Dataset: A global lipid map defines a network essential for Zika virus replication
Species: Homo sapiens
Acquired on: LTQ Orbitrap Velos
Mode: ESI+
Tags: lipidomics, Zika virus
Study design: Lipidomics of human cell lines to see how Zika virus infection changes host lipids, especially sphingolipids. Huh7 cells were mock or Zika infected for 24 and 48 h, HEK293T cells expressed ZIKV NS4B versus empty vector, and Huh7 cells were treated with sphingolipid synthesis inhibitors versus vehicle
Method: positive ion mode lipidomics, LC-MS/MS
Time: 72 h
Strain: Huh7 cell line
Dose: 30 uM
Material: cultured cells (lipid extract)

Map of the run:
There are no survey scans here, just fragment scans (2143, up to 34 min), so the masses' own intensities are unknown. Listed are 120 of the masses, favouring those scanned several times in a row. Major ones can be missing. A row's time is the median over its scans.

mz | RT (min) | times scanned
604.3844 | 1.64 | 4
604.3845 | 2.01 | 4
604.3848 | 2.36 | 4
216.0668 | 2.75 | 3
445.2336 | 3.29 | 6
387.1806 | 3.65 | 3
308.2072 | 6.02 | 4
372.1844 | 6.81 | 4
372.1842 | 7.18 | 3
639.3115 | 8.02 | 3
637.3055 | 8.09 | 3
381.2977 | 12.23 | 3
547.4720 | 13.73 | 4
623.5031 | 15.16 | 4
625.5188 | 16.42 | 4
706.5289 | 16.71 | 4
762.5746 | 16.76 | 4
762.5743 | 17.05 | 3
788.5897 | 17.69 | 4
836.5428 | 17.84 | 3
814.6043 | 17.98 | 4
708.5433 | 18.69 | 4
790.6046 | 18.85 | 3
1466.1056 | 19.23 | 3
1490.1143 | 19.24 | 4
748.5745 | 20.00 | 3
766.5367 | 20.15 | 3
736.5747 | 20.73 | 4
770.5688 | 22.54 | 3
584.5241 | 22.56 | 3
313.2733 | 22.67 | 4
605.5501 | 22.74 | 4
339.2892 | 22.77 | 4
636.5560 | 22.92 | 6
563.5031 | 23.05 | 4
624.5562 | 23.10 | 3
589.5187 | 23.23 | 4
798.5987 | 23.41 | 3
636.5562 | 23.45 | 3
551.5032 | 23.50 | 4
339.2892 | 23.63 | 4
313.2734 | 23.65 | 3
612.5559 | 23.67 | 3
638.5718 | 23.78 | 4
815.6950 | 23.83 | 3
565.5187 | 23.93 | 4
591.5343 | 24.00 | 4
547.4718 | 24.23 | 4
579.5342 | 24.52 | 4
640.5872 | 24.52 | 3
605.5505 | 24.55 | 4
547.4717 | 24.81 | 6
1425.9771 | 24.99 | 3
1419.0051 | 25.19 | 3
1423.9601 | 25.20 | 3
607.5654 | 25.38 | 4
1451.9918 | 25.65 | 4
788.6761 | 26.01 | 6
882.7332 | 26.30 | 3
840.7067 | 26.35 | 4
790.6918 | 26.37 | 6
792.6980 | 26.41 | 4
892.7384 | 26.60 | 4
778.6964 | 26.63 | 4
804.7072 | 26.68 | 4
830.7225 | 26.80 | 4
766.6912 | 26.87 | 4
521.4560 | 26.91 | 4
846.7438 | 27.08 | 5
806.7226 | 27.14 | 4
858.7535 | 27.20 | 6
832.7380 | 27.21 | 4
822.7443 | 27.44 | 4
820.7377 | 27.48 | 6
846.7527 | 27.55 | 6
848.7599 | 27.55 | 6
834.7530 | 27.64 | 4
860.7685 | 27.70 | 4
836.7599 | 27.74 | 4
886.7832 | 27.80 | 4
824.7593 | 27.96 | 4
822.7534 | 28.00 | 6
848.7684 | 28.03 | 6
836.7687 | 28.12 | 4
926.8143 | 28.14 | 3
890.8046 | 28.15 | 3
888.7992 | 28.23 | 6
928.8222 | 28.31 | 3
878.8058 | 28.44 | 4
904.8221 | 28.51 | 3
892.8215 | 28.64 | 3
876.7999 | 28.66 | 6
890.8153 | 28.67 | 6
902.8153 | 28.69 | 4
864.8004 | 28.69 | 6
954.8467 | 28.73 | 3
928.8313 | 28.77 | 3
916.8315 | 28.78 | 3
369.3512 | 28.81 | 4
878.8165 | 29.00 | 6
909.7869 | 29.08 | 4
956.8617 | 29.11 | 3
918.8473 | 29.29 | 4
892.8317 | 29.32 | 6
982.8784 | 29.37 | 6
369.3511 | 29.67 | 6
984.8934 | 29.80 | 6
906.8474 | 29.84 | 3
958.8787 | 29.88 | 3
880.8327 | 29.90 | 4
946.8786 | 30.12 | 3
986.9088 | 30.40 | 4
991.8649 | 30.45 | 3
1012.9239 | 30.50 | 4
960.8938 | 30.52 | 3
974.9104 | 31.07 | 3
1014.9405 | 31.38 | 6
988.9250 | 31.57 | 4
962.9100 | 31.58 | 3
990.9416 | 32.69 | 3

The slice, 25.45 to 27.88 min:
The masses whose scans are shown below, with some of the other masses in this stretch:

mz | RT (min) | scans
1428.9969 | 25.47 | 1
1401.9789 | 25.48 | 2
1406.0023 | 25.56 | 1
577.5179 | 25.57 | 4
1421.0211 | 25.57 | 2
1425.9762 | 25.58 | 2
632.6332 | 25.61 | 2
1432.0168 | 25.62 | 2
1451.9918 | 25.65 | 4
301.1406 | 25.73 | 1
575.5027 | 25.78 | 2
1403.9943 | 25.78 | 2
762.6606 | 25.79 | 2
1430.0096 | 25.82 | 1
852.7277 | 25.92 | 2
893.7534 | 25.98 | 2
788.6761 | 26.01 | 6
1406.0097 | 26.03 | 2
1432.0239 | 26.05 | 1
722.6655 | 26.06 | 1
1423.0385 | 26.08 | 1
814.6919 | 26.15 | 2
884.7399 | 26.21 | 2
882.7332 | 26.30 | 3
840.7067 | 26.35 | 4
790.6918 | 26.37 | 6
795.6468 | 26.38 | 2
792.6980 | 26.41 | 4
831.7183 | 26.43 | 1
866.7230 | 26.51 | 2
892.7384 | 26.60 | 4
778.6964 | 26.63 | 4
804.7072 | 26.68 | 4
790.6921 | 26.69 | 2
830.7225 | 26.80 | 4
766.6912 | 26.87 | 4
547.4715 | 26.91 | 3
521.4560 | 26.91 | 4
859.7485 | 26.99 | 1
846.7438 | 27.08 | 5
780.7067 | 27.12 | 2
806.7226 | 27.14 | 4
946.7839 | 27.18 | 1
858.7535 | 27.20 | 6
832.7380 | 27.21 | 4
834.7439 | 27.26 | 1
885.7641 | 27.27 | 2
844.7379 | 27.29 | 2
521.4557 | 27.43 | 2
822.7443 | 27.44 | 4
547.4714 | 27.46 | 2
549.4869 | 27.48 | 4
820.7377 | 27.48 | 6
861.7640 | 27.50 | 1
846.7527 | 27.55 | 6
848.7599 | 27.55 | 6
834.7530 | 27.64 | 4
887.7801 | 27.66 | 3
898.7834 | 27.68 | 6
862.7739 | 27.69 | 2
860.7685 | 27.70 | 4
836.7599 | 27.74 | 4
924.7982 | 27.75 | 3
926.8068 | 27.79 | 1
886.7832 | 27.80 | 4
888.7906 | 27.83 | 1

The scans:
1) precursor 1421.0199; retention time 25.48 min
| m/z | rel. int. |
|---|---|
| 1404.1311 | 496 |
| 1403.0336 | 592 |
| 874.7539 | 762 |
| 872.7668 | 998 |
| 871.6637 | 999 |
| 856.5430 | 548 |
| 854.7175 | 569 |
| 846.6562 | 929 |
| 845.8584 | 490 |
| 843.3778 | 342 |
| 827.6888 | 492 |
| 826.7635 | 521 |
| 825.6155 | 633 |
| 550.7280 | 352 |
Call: Ion formula probably C77H148NO17P2+. This ion alone may not settle the call. Some main peaks are unassigned, so the spectrum may be mixed.

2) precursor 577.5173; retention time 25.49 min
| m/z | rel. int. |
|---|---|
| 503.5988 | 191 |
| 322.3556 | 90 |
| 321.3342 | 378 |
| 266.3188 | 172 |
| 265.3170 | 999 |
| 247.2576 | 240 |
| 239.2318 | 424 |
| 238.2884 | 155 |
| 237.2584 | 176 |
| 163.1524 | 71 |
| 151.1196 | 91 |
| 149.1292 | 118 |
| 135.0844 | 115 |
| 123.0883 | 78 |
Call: Ion formula C37H69O4+; adduct and structure open. A better scan would help confirm this. Some main peaks are unassigned, so the spectrum may be mixed.

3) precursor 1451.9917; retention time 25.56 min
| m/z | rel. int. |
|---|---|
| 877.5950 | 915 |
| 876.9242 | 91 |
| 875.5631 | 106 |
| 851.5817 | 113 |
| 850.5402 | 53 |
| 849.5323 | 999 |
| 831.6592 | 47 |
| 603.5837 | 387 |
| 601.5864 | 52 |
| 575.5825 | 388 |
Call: Ion formula probably C79H146NaO17P2+. A better scan would help confirm this. Some main peaks are unassigned, so the spectrum may be mixed.

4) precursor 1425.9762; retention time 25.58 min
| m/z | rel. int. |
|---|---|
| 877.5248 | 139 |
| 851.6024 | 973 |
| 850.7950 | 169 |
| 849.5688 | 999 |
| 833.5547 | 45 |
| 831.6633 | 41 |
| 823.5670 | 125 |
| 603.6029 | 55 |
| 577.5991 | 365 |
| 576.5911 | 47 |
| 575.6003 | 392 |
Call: Ion formula probably C77H144NaO17P2+. A better scan would help confirm this. Some main peaks are unassigned, so the spectrum may be mixed.

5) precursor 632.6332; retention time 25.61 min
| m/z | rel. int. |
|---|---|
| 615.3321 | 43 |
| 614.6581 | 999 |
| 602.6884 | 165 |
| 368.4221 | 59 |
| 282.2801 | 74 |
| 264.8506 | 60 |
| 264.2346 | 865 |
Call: Ion formula C42H82NO2+; adduct and structure open. A better scan would help confirm this. Some main peaks are unassigned, so the spectrum may be mixed.

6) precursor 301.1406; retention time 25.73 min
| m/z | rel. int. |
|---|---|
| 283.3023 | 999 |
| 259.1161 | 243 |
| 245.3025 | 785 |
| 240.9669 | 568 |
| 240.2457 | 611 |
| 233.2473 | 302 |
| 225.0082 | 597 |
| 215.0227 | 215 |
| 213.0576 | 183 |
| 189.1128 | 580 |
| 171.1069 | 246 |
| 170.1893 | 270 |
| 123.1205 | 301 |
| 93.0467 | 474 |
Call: Ion formula probably C16H22NaO4+. A better scan would help confirm this.

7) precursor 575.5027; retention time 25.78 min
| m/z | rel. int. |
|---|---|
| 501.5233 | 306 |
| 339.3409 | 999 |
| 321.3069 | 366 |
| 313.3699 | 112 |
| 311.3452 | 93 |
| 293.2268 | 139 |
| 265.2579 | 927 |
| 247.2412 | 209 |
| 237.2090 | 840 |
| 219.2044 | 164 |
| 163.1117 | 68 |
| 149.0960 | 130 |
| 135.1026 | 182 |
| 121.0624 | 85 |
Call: Ion formula probably C37H67O4+. Some main peaks are unassigned, so the spectrum may be mixed.

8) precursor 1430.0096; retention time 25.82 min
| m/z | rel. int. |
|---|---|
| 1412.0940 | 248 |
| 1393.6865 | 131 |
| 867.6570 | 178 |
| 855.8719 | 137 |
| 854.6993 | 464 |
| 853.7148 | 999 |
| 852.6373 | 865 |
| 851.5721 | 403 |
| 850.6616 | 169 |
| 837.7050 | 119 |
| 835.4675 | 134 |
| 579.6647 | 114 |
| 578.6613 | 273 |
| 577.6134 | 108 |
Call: Ion formula probably C79H147O17P2+. This ion alone may not settle the call. Some main peaks are unassigned, so the spectrum may be mixed.

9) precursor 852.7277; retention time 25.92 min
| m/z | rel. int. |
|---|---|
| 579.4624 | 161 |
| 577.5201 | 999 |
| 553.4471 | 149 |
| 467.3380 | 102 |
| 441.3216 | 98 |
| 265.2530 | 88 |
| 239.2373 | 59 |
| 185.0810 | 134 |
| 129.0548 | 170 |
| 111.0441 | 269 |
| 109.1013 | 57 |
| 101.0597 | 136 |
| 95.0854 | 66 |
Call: Ion formula probably C51H98NO8+.
Fragment ions:
- 579.4624 C35H63O6+
- 577.5201 C37H69O4+
- 553.4471 C33H61O6+
- 467.3380 C27H47O6+
- 441.3216 C25H45O6+
- 265.2530 C18H33O+
- 239.2373 C16H31O+
- 185.0810 C9H13O4+
- 129.0548 C6H9O3+
- 111.0441 C6H7O2+
- 109.1013 C8H13+
- 101.0597 C5H9O2+
- 95.0854 C7H11+

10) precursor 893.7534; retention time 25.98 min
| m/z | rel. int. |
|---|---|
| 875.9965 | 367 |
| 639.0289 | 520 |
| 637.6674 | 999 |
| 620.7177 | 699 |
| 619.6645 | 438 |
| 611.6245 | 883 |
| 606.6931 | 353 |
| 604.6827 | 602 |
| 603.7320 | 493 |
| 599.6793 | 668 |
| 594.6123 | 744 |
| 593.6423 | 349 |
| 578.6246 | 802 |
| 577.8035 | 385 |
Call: Ion formula C53H101N2O8+; adduct and structure open. This ion alone may not settle the call.

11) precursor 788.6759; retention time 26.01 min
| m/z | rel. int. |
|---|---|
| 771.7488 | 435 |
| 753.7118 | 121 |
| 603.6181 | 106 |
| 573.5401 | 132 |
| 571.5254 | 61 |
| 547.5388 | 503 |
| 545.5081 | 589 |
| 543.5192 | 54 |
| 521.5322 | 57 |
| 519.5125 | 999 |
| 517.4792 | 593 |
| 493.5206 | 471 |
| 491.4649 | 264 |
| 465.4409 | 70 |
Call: Ion formula probably C49H90NO6+.

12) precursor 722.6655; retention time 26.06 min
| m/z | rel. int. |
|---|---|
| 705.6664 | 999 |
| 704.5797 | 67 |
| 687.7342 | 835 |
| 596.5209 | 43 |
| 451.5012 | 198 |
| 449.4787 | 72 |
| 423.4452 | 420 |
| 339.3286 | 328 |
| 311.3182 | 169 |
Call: Ion formula probably C45H88NO5+.

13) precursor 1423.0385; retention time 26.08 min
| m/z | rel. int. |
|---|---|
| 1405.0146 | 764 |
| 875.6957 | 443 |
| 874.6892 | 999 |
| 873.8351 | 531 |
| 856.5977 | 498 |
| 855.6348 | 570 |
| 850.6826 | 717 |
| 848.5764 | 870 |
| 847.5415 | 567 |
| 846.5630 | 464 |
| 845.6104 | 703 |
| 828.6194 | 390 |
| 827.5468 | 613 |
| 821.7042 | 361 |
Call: Ion formula probably C77H150NO17P2+. Some main peaks are unassigned, so the spectrum may be mixed.

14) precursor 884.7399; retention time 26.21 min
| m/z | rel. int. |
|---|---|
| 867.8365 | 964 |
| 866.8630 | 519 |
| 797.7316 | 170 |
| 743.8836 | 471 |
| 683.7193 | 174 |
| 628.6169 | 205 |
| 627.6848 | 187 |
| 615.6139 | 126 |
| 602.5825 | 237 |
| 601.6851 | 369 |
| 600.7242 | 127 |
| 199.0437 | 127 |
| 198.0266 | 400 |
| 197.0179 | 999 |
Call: Ion formula probably C59H96NO4+. The selected precursor is its M+2 isotope peak.

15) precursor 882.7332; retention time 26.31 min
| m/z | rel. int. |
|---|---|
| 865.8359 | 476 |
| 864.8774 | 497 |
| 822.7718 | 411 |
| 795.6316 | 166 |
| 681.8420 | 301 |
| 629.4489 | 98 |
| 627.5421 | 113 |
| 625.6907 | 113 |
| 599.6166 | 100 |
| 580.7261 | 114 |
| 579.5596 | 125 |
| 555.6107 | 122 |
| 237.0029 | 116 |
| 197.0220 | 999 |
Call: Ion formula C59H96NO4+; adduct and structure open. A better scan would help confirm this.

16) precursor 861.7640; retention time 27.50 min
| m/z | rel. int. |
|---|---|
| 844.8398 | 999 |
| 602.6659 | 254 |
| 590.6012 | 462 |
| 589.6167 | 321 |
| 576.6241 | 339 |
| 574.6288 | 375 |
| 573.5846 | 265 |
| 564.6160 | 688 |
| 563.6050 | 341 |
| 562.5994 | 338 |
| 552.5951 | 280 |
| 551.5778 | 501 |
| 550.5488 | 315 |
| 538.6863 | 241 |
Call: Ion formula probably C53H101N2O6+. This ion alone may not settle the call.

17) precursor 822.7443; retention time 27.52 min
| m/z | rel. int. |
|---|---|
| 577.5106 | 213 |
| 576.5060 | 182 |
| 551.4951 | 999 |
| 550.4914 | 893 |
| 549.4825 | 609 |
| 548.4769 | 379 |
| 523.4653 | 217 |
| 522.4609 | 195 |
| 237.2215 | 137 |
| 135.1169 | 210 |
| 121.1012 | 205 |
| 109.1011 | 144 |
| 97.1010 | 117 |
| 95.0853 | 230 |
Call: Fragments with one fitting formula: 135.1169 C10H15+, 121.1012 C9H13+, 109.1011 C8H13+, 97.1010 C7H13+, 95.0853 C7H11+.

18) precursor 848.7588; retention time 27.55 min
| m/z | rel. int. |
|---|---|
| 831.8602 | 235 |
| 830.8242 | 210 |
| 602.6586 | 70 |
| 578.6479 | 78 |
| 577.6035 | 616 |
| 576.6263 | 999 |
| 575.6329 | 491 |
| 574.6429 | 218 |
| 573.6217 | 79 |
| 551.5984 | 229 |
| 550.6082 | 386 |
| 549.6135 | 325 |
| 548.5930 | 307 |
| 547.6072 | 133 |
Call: Ion formula C53H100NO6+; adduct and structure open. The selected precursor is its M+2 isotope peak.

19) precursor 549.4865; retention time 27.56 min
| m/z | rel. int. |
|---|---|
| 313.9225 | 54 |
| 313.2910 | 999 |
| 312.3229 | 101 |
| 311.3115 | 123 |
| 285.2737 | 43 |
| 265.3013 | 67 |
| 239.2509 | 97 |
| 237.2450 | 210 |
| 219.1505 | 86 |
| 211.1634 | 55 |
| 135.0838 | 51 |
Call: Ion formula C35H65O4+; adduct and structure open. A better scan would help confirm this. Some main peaks are unassigned, so the spectrum may be mixed.

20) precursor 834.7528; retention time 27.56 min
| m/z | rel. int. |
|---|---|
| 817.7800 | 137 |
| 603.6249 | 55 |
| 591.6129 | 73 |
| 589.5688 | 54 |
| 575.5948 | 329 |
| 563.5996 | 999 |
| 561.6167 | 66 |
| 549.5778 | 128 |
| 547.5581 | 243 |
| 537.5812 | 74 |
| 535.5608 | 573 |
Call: Ion formula C52H100NO6+; adduct and structure open. A better scan would help confirm this.

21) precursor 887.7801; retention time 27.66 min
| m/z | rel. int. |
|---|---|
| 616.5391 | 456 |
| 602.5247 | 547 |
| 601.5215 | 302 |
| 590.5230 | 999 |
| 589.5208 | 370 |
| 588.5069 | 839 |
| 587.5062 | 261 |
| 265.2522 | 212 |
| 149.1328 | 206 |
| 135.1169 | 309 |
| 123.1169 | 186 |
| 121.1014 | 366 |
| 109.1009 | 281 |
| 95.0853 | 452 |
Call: Ion formula probably C55H103N2O6+. This ion alone may not settle the call.
Fragment ions:
- 601.5215 C39H69O4+
- 589.5208 C38H69O4+
- 587.5062 C38H67O4+
- 265.2522 C18H33O+
- 149.1328 C11H17+
- 135.1169 C10H15+
- 123.1169 C9H15+
- 121.1014 C9H13+
- 109.1009 C8H13+
- 95.0853 C7H11+

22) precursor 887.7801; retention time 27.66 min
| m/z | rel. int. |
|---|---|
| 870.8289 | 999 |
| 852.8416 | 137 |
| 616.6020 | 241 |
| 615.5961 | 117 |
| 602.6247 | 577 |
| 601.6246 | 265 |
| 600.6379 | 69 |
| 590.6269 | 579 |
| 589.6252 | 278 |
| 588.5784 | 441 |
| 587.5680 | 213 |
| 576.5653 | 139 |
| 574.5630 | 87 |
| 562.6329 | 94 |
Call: Ion formula probably C55H103N2O6+. This ion alone may not settle the call.

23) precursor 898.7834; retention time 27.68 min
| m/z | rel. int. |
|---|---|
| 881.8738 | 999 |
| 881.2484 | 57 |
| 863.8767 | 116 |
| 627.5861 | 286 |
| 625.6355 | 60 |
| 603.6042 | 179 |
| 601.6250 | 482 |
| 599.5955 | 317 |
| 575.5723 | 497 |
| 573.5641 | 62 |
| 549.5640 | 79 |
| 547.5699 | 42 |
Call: Ion formula probably C57H104NO6+.

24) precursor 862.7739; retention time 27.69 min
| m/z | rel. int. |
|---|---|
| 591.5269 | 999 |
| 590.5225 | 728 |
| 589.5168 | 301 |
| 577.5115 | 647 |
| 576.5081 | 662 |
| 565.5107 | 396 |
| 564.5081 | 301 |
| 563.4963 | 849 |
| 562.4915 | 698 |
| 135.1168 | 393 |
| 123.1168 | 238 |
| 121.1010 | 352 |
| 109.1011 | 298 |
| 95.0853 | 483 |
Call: Fragments with one fitting formula: 135.1168 C10H15+, 123.1168 C9H15+, 121.1010 C9H13+, 109.1011 C8H13+, 95.0853 C7H11+.

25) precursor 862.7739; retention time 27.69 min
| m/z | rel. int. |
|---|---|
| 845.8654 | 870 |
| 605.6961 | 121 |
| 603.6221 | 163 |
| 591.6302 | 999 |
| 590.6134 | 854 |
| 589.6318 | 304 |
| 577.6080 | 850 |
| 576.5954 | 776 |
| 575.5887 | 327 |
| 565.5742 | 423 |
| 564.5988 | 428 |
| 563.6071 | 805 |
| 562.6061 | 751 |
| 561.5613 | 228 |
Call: Ion formula probably C54H102NO6+. The selected precursor is its M+2 isotope peak.

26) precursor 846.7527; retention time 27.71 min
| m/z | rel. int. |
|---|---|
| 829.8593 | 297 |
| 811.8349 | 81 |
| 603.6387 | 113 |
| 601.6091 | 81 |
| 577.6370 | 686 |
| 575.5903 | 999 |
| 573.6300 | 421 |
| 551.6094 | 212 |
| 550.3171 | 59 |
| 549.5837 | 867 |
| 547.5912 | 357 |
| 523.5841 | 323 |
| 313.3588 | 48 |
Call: Ion formula C53H100NO6+; adduct and structure open. A better scan would help confirm this.

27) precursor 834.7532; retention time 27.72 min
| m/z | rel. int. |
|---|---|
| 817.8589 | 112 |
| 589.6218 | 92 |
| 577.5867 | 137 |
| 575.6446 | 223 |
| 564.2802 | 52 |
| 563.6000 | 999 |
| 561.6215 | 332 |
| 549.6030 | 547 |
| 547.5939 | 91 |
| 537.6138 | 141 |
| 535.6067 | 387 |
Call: Ion formula probably C52H100NO6+.

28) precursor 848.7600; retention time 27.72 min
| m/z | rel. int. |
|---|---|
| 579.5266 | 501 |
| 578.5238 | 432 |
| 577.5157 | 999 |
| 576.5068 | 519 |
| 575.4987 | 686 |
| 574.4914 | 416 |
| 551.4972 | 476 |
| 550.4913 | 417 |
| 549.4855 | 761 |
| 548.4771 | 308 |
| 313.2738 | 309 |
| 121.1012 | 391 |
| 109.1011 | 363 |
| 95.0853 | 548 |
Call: Ion formula C53H100NO6+; adduct and structure open. The selected precursor is its M+2 isotope peak.

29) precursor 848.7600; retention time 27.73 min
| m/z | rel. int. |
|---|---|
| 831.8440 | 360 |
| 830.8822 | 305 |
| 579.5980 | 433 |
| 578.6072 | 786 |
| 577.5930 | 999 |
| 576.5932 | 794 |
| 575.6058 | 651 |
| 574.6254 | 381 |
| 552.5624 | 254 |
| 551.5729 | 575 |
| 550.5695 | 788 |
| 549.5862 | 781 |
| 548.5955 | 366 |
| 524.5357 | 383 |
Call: Ion formula probably C53H100NO6+. The selected precursor is its M+2 isotope peak.

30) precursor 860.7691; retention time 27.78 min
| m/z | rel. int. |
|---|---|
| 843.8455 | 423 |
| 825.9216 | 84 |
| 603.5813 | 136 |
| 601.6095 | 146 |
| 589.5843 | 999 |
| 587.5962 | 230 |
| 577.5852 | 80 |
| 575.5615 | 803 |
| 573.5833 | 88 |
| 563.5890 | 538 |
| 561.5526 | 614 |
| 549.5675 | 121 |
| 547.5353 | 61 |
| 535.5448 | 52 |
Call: Ion formula probably C54H102NO6+.

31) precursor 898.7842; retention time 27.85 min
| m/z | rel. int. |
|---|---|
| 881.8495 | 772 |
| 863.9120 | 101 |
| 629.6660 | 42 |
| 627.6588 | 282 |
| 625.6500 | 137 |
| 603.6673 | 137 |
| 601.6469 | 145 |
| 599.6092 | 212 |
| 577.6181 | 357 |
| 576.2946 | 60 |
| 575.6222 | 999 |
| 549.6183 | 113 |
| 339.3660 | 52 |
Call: Ion formula probably C57H104NO6+.

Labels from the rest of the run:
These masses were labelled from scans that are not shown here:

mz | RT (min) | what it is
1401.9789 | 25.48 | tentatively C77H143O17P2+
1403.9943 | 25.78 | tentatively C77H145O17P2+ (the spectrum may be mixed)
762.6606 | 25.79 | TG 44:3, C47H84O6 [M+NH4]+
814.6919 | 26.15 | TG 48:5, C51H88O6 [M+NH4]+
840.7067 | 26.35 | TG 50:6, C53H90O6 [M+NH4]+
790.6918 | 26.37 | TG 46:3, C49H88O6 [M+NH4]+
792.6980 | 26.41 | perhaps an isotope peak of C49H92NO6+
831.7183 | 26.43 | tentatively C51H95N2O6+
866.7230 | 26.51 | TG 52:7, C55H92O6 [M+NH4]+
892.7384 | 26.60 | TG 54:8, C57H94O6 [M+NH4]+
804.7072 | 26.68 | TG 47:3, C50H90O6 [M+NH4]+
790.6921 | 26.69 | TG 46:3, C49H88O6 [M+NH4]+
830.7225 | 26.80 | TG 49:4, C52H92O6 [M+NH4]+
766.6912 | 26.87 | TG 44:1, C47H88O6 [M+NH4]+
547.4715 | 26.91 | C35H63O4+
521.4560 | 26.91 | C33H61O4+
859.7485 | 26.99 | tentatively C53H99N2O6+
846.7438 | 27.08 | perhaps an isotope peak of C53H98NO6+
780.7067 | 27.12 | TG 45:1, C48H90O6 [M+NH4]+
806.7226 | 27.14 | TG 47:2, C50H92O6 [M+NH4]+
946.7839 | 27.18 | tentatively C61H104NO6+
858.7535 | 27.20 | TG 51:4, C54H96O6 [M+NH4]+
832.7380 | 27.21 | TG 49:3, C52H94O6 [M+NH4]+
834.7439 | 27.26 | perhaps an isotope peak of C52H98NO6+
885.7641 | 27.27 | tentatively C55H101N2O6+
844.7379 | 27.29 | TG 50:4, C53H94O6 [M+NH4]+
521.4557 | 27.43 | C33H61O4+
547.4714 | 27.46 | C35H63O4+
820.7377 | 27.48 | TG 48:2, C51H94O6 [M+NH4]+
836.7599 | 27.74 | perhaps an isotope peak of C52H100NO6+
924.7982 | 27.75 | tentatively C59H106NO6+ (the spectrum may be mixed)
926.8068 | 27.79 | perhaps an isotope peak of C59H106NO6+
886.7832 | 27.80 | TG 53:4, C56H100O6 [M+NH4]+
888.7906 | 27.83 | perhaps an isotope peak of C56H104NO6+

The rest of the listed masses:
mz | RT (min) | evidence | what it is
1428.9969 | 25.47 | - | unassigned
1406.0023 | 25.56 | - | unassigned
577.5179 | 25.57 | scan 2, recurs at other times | probably C37H69O4+ (the spectrum may be mixed) (perhaps background, or a peak's tail)
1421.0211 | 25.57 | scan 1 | tentatively C77H148NO17P2+ (the spectrum may be mixed)
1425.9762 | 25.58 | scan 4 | tentatively C77H144NaO17P2+ (the spectrum may be mixed)
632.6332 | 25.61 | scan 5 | probably C42H82NO2+ (the spectrum may be mixed)
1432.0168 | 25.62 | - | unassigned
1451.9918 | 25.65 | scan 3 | tentatively C79H146NaO17P2+ (the spectrum may be mixed)
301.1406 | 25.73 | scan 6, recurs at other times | tentatively C16H22NaO4+ (perhaps background, or a peak's tail)
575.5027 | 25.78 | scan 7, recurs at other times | tentatively C37H67O4+ (the spectrum may be mixed) (perhaps background, or a peak's tail)
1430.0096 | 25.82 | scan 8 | tentatively C79H147O17P2+ (the spectrum may be mixed)
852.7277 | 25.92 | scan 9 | tentatively C51H98NO8+
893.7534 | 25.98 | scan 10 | probably C53H101N2O8+
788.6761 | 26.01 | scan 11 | tentatively C49H90NO6+
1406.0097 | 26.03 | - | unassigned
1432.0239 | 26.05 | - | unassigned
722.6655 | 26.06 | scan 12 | tentatively C45H88NO5+
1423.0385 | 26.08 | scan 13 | tentatively C77H150NO17P2+ (the spectrum may be mixed)
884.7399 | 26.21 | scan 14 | perhaps an isotope peak of C59H96NO4+
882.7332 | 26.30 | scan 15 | probably C59H96NO4+
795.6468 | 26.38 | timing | probably [M+Na]+ of the molecule that gives 790.6918 (TG 46:3)
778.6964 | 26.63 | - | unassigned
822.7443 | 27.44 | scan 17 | unassigned
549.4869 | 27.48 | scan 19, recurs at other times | probably C35H65O4+ (the spectrum may be mixed) (perhaps background, or a peak's tail)
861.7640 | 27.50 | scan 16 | tentatively C53H101N2O6+
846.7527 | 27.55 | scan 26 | probably C53H100NO6+
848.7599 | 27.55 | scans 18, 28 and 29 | perhaps an isotope peak of C53H100NO6+
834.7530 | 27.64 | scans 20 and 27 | probably C52H100NO6+
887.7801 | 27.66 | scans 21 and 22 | tentatively C55H103N2O6+
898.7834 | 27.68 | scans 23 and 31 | tentatively C57H104NO6+
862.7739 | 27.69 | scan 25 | perhaps an isotope peak of C54H102NO6+
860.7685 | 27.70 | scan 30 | tentatively C54H102NO6+

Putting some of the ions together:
- At 26.37 min, 2 masses probably come from one molecule, TG 46:3 (C49H88O6): 790.6918 [M+NH4]+ and 795.6468 [M+Na]+.